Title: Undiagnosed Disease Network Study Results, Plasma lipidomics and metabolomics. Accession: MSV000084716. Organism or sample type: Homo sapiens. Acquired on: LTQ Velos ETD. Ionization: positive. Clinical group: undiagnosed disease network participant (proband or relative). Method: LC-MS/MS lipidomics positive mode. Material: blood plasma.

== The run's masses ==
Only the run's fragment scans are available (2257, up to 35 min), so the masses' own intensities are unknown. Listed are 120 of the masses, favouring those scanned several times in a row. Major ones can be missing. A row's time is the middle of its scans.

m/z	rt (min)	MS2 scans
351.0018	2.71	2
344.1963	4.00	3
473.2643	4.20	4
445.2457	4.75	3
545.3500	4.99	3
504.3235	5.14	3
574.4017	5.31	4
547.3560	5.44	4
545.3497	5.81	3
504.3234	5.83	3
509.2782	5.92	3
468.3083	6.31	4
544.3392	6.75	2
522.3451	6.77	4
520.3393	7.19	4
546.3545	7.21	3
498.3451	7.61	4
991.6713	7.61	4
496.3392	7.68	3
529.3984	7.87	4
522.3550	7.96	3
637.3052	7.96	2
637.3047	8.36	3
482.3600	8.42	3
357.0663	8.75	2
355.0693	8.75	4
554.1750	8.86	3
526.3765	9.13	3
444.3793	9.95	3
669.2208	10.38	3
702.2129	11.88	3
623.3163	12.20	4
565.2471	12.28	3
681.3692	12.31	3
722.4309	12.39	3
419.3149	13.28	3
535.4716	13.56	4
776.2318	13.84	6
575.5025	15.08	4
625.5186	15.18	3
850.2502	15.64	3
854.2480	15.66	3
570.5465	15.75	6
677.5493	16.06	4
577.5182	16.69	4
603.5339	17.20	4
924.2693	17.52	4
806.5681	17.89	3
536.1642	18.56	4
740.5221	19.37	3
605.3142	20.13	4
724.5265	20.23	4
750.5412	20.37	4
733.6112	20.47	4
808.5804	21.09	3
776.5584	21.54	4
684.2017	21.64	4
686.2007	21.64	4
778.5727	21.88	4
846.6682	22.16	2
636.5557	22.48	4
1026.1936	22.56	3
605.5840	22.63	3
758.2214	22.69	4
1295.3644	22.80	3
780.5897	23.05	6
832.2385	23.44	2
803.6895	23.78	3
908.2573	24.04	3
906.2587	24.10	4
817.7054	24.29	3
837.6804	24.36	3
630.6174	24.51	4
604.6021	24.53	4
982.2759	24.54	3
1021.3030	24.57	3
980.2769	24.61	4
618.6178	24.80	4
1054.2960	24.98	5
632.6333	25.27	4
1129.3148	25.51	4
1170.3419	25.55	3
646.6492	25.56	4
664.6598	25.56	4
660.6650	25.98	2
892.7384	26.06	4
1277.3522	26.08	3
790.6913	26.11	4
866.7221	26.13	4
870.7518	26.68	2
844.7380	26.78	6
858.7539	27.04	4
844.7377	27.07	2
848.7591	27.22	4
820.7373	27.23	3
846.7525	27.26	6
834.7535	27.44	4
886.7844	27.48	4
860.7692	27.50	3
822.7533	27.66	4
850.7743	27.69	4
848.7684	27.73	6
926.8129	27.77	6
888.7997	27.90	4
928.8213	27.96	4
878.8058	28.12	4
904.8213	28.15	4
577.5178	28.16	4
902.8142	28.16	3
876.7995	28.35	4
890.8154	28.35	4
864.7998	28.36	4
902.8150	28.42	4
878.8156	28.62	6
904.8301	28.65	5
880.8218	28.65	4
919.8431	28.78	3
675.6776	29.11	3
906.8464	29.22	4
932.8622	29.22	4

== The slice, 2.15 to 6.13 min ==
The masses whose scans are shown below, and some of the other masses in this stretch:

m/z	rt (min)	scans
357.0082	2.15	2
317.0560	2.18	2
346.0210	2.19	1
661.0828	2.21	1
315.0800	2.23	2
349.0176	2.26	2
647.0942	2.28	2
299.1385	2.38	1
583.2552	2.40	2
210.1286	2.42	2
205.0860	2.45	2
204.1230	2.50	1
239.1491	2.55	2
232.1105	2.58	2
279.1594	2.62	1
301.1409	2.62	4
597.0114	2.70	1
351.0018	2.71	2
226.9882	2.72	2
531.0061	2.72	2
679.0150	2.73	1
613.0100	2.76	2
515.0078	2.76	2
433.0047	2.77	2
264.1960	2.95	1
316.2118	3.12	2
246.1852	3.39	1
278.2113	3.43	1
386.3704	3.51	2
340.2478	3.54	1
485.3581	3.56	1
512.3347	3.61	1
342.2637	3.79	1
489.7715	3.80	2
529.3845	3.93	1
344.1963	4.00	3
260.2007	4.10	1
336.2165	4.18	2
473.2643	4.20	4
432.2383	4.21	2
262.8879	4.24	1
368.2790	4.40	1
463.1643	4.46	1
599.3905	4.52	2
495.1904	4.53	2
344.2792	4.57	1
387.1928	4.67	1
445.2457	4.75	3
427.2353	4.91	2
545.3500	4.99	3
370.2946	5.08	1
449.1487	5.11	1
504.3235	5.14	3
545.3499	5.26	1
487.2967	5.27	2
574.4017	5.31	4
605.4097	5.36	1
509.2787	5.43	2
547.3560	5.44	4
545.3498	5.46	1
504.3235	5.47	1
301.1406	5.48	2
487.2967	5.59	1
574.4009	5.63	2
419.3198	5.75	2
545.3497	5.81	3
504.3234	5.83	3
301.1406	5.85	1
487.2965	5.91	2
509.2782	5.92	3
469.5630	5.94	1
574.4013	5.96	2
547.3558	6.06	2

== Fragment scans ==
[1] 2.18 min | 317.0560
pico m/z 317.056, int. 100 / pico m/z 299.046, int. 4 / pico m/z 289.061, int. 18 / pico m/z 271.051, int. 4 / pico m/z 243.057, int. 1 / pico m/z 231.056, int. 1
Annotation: Losses from the precursor: H2O to 299.046, CO to 289.061, CH2O2 to 271.051. Ranked ion formulas (unconfirmed): C13H14N2NaO4S+ 0.32. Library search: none.

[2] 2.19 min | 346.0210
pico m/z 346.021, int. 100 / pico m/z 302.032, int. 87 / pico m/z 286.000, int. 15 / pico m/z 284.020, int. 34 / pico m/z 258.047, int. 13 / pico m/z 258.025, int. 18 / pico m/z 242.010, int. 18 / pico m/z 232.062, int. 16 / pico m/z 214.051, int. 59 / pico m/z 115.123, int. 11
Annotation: Losses from the precursor: CO2 to 302.032, C2H4O2 to 286.000. By mass alone: 115.123 C6H15N2+. No formula scored well. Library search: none.

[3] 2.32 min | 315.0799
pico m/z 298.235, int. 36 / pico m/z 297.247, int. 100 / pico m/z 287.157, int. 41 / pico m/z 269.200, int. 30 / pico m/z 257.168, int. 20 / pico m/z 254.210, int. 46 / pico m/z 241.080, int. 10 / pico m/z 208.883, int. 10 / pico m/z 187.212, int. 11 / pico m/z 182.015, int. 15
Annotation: Tentative composition C10H16N2NaO8+. Another ion of the same compound would help confirm this. Some main peaks are unassigned, so the spectrum may be mixed.

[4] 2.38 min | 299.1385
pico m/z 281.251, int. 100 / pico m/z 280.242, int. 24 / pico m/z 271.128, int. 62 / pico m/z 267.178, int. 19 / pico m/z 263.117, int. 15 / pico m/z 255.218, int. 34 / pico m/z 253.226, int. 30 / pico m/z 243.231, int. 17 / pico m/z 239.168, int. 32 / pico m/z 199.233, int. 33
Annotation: Tentative composition C17H19N2O3+. This scan alone may not settle the call. Some main peaks are unassigned, so the spectrum may be mixed.

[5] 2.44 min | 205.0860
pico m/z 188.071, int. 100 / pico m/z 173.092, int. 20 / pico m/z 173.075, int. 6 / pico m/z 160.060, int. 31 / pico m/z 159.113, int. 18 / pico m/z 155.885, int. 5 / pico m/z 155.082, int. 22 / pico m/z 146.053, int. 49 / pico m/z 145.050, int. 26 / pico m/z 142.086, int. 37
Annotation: Tentative composition C12H13O3+. This scan alone may not settle the call.

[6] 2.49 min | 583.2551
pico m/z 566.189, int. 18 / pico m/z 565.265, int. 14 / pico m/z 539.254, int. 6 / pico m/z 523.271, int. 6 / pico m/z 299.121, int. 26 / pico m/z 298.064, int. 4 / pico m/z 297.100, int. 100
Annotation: Tentative composition C33H35N4O6+.
Peak formulas, by exact mass:
297.100: C17H15NO4+•

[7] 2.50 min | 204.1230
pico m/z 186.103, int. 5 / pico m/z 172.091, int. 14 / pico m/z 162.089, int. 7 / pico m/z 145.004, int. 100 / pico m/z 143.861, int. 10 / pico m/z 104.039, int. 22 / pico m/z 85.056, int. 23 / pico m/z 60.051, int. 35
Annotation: The ion is C9H18NO4+. This scan alone may not settle the call. Some main peaks are unassigned, so the spectrum may be mixed.

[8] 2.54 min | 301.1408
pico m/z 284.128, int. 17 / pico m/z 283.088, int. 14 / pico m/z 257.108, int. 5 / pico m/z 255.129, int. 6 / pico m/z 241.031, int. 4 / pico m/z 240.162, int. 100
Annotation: Tentative composition C16H22NaO4+. This scan alone may not settle the call. Some main peaks are unassigned, so the spectrum may be mixed.

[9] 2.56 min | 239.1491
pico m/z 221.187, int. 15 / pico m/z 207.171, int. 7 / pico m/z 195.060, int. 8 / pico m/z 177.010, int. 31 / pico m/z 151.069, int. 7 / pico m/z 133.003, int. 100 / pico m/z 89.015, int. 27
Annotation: The ion is C10H23O6+. This scan alone may not settle the call. Some main peaks are unassigned, so the spectrum may be mixed.

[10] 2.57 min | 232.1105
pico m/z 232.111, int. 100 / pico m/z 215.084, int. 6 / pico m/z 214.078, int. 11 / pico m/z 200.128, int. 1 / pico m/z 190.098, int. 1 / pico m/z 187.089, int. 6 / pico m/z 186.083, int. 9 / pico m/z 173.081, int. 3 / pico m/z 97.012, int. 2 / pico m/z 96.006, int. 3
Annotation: Losses from the precursor: NH3 to 215.084, CH3NO to 187.089. No formula scored well. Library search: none.

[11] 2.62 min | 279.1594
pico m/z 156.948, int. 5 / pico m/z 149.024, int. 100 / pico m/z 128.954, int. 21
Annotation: Ion C16H23O4+, likely [M+H]+ of C16H22O4; structure open. Likely class: Benzene and substituted derivatives. This scan alone may not settle the call.
Chance of each structure for C16H22O4 [M+H]+:
Dibutyl phthalate, CCCCOC(=O)c1ccccc1C(=O)OCCCC 0.29
Diisobutyl phthalate, CC(C)COC(=O)c1ccccc1C(=O)OCC(C)C 0.09
MEHP, CCCCC(CC)COC(=O)c1ccccc1C(=O)O 0.06
Octyl hydrogen phthalate, CCCCCCCCOC(=O)c1ccccc1C(=O)O 0.04
none of these 0.52
Peak formulas, by exact mass:
149.024: C8H5O3+

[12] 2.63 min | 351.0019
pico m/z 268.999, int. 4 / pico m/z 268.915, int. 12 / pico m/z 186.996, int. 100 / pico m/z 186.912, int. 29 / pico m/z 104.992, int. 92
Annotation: Probably not a sample metabolite as such: salt cluster ion, C8H12O8Na5+.

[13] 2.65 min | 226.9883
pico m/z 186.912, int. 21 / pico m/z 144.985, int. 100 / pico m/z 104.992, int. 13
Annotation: Probably not a sample metabolite as such: salt cluster ion, C4H7O5Na4+.

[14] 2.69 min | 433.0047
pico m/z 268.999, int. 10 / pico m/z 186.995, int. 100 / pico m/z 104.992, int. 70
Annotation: Probably not a sample metabolite as such: salt cluster ion, C10H15O10Na6+.

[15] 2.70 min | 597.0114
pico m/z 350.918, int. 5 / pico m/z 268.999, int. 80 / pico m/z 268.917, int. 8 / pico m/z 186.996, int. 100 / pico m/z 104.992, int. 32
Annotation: Probably not a sample metabolite as such: salt cluster ion, C14H21O14Na8+.

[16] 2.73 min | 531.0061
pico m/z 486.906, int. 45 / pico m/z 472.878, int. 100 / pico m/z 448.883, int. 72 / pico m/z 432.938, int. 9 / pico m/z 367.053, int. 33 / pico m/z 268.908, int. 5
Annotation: Reads as inorganic or metal-containing ion.

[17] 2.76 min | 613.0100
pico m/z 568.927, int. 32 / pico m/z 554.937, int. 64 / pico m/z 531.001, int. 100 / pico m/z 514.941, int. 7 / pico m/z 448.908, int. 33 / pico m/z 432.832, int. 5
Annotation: Reads as inorganic or metal-containing ion.

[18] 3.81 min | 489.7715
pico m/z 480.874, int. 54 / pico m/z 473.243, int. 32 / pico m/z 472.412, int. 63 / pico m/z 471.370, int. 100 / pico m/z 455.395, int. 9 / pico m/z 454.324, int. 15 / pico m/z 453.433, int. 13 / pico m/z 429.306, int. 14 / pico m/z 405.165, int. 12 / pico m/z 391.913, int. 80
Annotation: Reads as inorganic or metal-containing ion. This scan alone may not settle the call.

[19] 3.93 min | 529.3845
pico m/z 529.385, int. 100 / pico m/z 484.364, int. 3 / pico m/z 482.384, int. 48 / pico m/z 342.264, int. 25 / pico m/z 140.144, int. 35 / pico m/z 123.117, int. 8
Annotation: Tentative composition C28H53N2O7+.
Peak formulas, by exact mass:
123.117: C9H15+
140.144: C9H18N+
342.264: C19H36NO4+
484.364: C27H50NO6+
529.385: C28H53N2O7+ (precursor)

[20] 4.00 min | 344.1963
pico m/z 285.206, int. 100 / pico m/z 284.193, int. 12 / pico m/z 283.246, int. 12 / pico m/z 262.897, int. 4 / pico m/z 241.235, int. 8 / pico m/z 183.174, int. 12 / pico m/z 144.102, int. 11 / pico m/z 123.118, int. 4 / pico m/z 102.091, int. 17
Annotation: By mass alone: 144.102 C7H14NO2+, 102.091 C5H12NO+. No formula scored well. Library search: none.

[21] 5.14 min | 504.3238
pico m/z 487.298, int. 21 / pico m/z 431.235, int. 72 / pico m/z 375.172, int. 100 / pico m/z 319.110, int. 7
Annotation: Tentative composition C29H47NO4P+.
Chance of each structure for C29H43O4P [M+NH4]+:
CC(C)(C)c1cc2c(c(C(C)(C)C)c1)OP(=O)(O)Oc1c(cc(C(C)(C)C)cc1C(C)(C)C)C2 0.47
none of these 0.53
Peak formulas, by exact mass:
319.110: C17H20O4P+
375.172: C21H28O4P+
431.235: C25H36O4P+
487.298: C29H44O4P+

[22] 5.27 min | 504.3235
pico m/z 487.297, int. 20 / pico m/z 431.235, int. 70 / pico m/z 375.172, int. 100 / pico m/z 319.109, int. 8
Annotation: Tentative composition C29H47NO4P+.
Chance of each structure for C29H43O4P [M+NH4]+:
CC(C)(C)c1cc2c(c(C(C)(C)C)c1)OP(=O)(O)Oc1c(cc(C(C)(C)C)cc1C(C)(C)C)C2 0.47
none of these 0.53
Peak formulas, by exact mass:
319.109: C17H20O4P+
375.172: C21H28O4P+
431.235: C25H36O4P+
487.297: C29H44O4P+

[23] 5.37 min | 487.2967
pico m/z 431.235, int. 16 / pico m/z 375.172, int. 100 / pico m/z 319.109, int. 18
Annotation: [M+H]+ of C29H43O4P; best candidate, uncertain: CC(C)(C)c1cc2c(c(C(C)(C)C)c1)OP(=O)(O)Oc1c(cc(C(C)(C)C)cc1C(C)(C)C)C2. Likely class: Organic phosphoric acids and derivatives.
Chance of each structure for C29H43O4P [M+H]+:
CC(C)(C)c1cc2c(c(C(C)(C)C)c1)OP(=O)(O)Oc1c(cc(C(C)(C)C)cc1C(C)(C)C)C2 0.53
CC(C)(C)c1ccc2c(C(C)(C)C)c1Cc1c(C(C)(C)C)ccc(c1C(C)(C)C)OP(=O)(O)O2 0.04
COP1(=O)Oc2c(cc(C(C)(C)C)cc2C(C)(C)C)-c2cc(C(C)(C)C)cc(C(C)(C)C)c2O1 0.04
CC(C)(C)c1cc2c(c(C(C)(C)C)c1)Cc1c(cc(C(C)(C)C)cc1C(C)(C)C)OP(=O)(O)O2 0.04
none of these 0.35
Peak formulas, by exact mass:
319.109: C17H20O4P+
375.172: C21H28O4P+
431.235: C25H36O4P+

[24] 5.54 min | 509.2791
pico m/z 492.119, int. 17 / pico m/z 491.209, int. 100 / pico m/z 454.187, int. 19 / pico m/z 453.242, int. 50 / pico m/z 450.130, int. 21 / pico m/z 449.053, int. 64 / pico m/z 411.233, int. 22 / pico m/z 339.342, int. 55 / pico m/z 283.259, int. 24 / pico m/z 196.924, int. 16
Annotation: Tentative composition C29H43NaO4P+. Another ion of the same compound would help confirm this. Some main peaks are unassigned, so the spectrum may be mixed.

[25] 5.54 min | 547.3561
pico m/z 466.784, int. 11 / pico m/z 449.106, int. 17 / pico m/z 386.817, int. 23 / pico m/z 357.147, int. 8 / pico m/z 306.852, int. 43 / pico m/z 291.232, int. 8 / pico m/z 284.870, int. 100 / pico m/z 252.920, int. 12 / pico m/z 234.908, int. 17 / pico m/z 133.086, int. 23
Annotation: By mass alone: 133.086 C6H13O3+. Possible markers: 133.086 (polyethylene glycol unit). No formula scored well. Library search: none.

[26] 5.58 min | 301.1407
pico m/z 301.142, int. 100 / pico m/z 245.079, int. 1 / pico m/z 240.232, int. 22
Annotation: The ion is C16H22NaO4+. Another ion of the same compound would help confirm this.

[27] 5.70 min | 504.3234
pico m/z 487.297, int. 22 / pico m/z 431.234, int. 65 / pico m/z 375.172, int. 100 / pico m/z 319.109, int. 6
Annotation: Tentative composition C29H47NO4P+.
Chance of each structure for C29H43O4P [M+NH4]+:
CC(C)(C)c1cc2c(c(C(C)(C)C)c1)OP(=O)(O)Oc1c(cc(C(C)(C)C)cc1C(C)(C)C)C2 0.47
none of these 0.53
Peak formulas, by exact mass:
319.109: C17H20O4P+
375.172: C21H28O4P+
431.234: C25H36O4P+
487.297: C29H44O4P+

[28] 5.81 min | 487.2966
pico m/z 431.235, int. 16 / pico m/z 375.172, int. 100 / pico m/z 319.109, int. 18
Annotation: [M+H]+ of C29H43O4P; best candidate, uncertain: CC(C)(C)c1cc2c(c(C(C)(C)C)c1)OP(=O)(O)Oc1c(cc(C(C)(C)C)cc1C(C)(C)C)C2. Likely class: Organic phosphoric acids and derivatives.
Chance of each structure for C29H43O4P [M+H]+:
CC(C)(C)c1cc2c(c(C(C)(C)C)c1)OP(=O)(O)Oc1c(cc(C(C)(C)C)cc1C(C)(C)C)C2 0.54
CC(C)(C)c1ccc2c(C(C)(C)C)c1Cc1c(C(C)(C)C)ccc(c1C(C)(C)C)OP(=O)(O)O2 0.04
COP1(=O)Oc2c(cc(C(C)(C)C)cc2C(C)(C)C)-c2cc(C(C)(C)C)cc(C(C)(C)C)c2O1 0.04
CC(C)(C)c1cc2c(c(C(C)(C)C)c1)Cc1c(cc(C(C)(C)C)cc1C(C)(C)C)OP(=O)(O)O2 0.04
none of these 0.34
Peak formulas, by exact mass:
319.109: C17H20O4P+
375.172: C21H28O4P+
431.235: C25H36O4P+

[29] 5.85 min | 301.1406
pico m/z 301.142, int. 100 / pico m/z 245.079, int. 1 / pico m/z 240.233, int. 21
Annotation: Tentative composition C16H22NaO4+. This scan alone may not settle the call.

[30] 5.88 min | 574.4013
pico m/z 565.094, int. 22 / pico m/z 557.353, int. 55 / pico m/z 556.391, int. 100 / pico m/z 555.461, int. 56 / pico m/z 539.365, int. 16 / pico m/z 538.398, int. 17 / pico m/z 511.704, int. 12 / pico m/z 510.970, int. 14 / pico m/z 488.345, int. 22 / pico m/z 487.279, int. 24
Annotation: Losses from the precursor: H2O to 556.391, H2O + NH3 to 539.365. No formula scored well. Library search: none.

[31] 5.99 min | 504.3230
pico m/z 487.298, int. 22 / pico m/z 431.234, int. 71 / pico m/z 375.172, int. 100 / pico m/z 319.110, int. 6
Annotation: Elutes with scan 28, and the two masses fit one molecule, C29H43O4P, as [M+H]+ there and [M+NH4]+ here. The ion is then C29H47NO4P+.
Chance of each structure for C29H43O4P [M+NH4]+:
CC(C)(C)c1cc2c(c(C(C)(C)C)c1)OP(=O)(O)Oc1c(cc(C(C)(C)C)cc1C(C)(C)C)C2 0.47
none of these 0.53
Peak formulas, by exact mass:
319.110: C17H20O4P+
375.172: C21H28O4P+
431.234: C25H36O4P+
487.298: C29H44O4P+

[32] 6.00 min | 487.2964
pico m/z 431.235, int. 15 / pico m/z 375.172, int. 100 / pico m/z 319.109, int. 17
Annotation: [M+H]+ of C29H43O4P; best candidate, uncertain: CC(C)(C)c1cc2c(c(C(C)(C)C)c1)OP(=O)(O)Oc1c(cc(C(C)(C)C)cc1C(C)(C)C)C2. Likely class: Organic phosphoric acids and derivatives.
Chance of each structure for C29H43O4P [M+H]+:
CC(C)(C)c1cc2c(c(C(C)(C)C)c1)OP(=O)(O)Oc1c(cc(C(C)(C)C)cc1C(C)(C)C)C2 0.53
CC(C)(C)c1ccc2c(C(C)(C)C)c1Cc1c(C(C)(C)C)ccc(c1C(C)(C)C)OP(=O)(O)O2 0.04
COP1(=O)Oc2c(cc(C(C)(C)C)cc2C(C)(C)C)-c2cc(C(C)(C)C)cc(C(C)(C)C)c2O1 0.04
CC(C)(C)c1cc2c(c(C(C)(C)C)c1)Cc1c(cc(C(C)(C)C)cc1C(C)(C)C)OP(=O)(O)O2 0.04
none of these 0.35
Peak formulas, by exact mass:
319.109: C17H20O4P+
375.172: C21H28O4P+
431.235: C25H36O4P+

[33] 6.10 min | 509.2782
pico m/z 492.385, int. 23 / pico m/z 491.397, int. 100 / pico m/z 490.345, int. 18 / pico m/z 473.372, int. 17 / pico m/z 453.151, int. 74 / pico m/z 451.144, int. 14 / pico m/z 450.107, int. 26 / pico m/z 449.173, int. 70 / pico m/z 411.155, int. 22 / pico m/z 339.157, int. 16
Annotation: This mass peaks at the same time as that of scan 28, and together they fit one molecule, C29H43O4P, as [M+H]+ there and [M+Na]+ here. So this ion is probably C29H43NaO4P+.

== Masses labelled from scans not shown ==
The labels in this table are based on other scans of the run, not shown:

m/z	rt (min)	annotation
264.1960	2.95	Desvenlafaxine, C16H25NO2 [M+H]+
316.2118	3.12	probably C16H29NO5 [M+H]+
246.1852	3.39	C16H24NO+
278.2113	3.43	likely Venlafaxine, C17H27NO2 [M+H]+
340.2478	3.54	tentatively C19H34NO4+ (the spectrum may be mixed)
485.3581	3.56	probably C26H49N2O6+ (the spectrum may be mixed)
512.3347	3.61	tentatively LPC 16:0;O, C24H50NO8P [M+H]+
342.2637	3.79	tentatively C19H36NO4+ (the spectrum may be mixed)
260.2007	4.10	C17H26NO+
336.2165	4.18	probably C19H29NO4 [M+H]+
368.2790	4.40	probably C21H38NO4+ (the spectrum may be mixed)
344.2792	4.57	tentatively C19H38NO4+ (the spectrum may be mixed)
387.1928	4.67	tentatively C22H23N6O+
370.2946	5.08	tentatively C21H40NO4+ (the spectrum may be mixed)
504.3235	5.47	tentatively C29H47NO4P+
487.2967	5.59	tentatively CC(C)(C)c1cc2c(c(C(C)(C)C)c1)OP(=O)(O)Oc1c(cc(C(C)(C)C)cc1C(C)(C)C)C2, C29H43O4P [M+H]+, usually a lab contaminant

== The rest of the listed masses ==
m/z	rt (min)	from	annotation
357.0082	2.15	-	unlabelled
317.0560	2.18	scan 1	unlabelled
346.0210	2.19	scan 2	unlabelled
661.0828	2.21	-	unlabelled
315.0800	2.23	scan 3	tentatively C10H16N2NaO8+ (the spectrum may be mixed)
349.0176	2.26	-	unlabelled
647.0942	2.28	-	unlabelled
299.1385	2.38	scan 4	tentatively C17H19N2O3+ (the spectrum may be mixed)
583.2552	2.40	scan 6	tentatively C33H35N4O6+
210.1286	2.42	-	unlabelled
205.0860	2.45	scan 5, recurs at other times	tentatively C12H13O3+ (perhaps background, or a peak's tail)
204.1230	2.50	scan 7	probably C9H18NO4+ (the spectrum may be mixed)
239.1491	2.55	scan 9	probably C10H23O6+ (the spectrum may be mixed)
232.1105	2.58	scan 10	unlabelled
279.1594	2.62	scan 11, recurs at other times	probably C16H22O4 [M+H]+ (perhaps background, or a peak's tail)
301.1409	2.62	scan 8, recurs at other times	tentatively C16H22NaO4+ (the spectrum may be mixed) (perhaps background, or a peak's tail)
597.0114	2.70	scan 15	probably a salt cluster ion
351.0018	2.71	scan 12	probably a salt cluster ion
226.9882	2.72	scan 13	probably a salt cluster ion
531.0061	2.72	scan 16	probably an inorganic or metal-containing ion
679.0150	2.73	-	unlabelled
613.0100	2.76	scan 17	probably an inorganic or metal-containing ion
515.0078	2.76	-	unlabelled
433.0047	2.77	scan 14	probably a salt cluster ion
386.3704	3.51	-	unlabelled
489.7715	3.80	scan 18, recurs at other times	probably an inorganic or metal-containing ion (perhaps background, or a peak's tail)
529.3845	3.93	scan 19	tentatively C28H53N2O7+
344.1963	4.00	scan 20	unlabelled
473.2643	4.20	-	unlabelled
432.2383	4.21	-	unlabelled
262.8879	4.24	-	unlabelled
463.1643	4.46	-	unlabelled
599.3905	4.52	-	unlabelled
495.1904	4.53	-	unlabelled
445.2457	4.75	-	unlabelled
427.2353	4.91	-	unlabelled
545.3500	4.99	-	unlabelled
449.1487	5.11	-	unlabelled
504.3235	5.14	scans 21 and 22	tentatively C29H47NO4P+
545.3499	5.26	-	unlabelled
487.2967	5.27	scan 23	tentatively CC(C)(C)c1cc2c(c(C(C)(C)C)c1)OP(=O)(O)Oc1c(cc(C(C)(C)C)cc1C(C)(C)C)C2, C29H43O4P [M+H]+, usually a lab contaminant
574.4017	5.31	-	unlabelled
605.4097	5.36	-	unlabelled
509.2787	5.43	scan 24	tentatively C29H43NaO4P+ (the spectrum may be mixed)
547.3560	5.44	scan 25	unlabelled
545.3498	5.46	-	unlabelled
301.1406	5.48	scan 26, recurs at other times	probably C16H22NaO4+ (perhaps background, or a peak's tail)
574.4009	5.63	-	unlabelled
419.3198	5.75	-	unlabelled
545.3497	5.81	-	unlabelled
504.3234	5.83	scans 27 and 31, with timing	probably [M+NH4]+ of the molecule that gives 487.2965 (C29H43O4P), usually a lab contaminant
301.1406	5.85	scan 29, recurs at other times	tentatively C16H22NaO4+ (perhaps background, or a peak's tail)
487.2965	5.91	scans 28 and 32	tentatively CC(C)(C)c1cc2c(c(C(C)(C)C)c1)OP(=O)(O)Oc1c(cc(C(C)(C)C)cc1C(C)(C)C)C2, C29H43O4P [M+H]+, usually a lab contaminant
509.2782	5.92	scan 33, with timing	probably [M+Na]+ of the molecule that gives 487.2965 (C29H43O4P), usually a lab contaminant
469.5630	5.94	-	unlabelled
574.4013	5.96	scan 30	unlabelled
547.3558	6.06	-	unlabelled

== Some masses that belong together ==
- At 5.91 min, 3 masses probably come from one molecule, tentatively CC(C)(C)c1cc2c(c(C(C)(C)C)c1)OP(=O)(O)Oc1c(cc(C(C)(C)C)cc1C(C)(C)C)C2 (C29H43O4P), usually a lab contaminant: 487.2965 [M+H]+, 509.2782 [M+Na]+ and 504.3234 [M+NH4]+.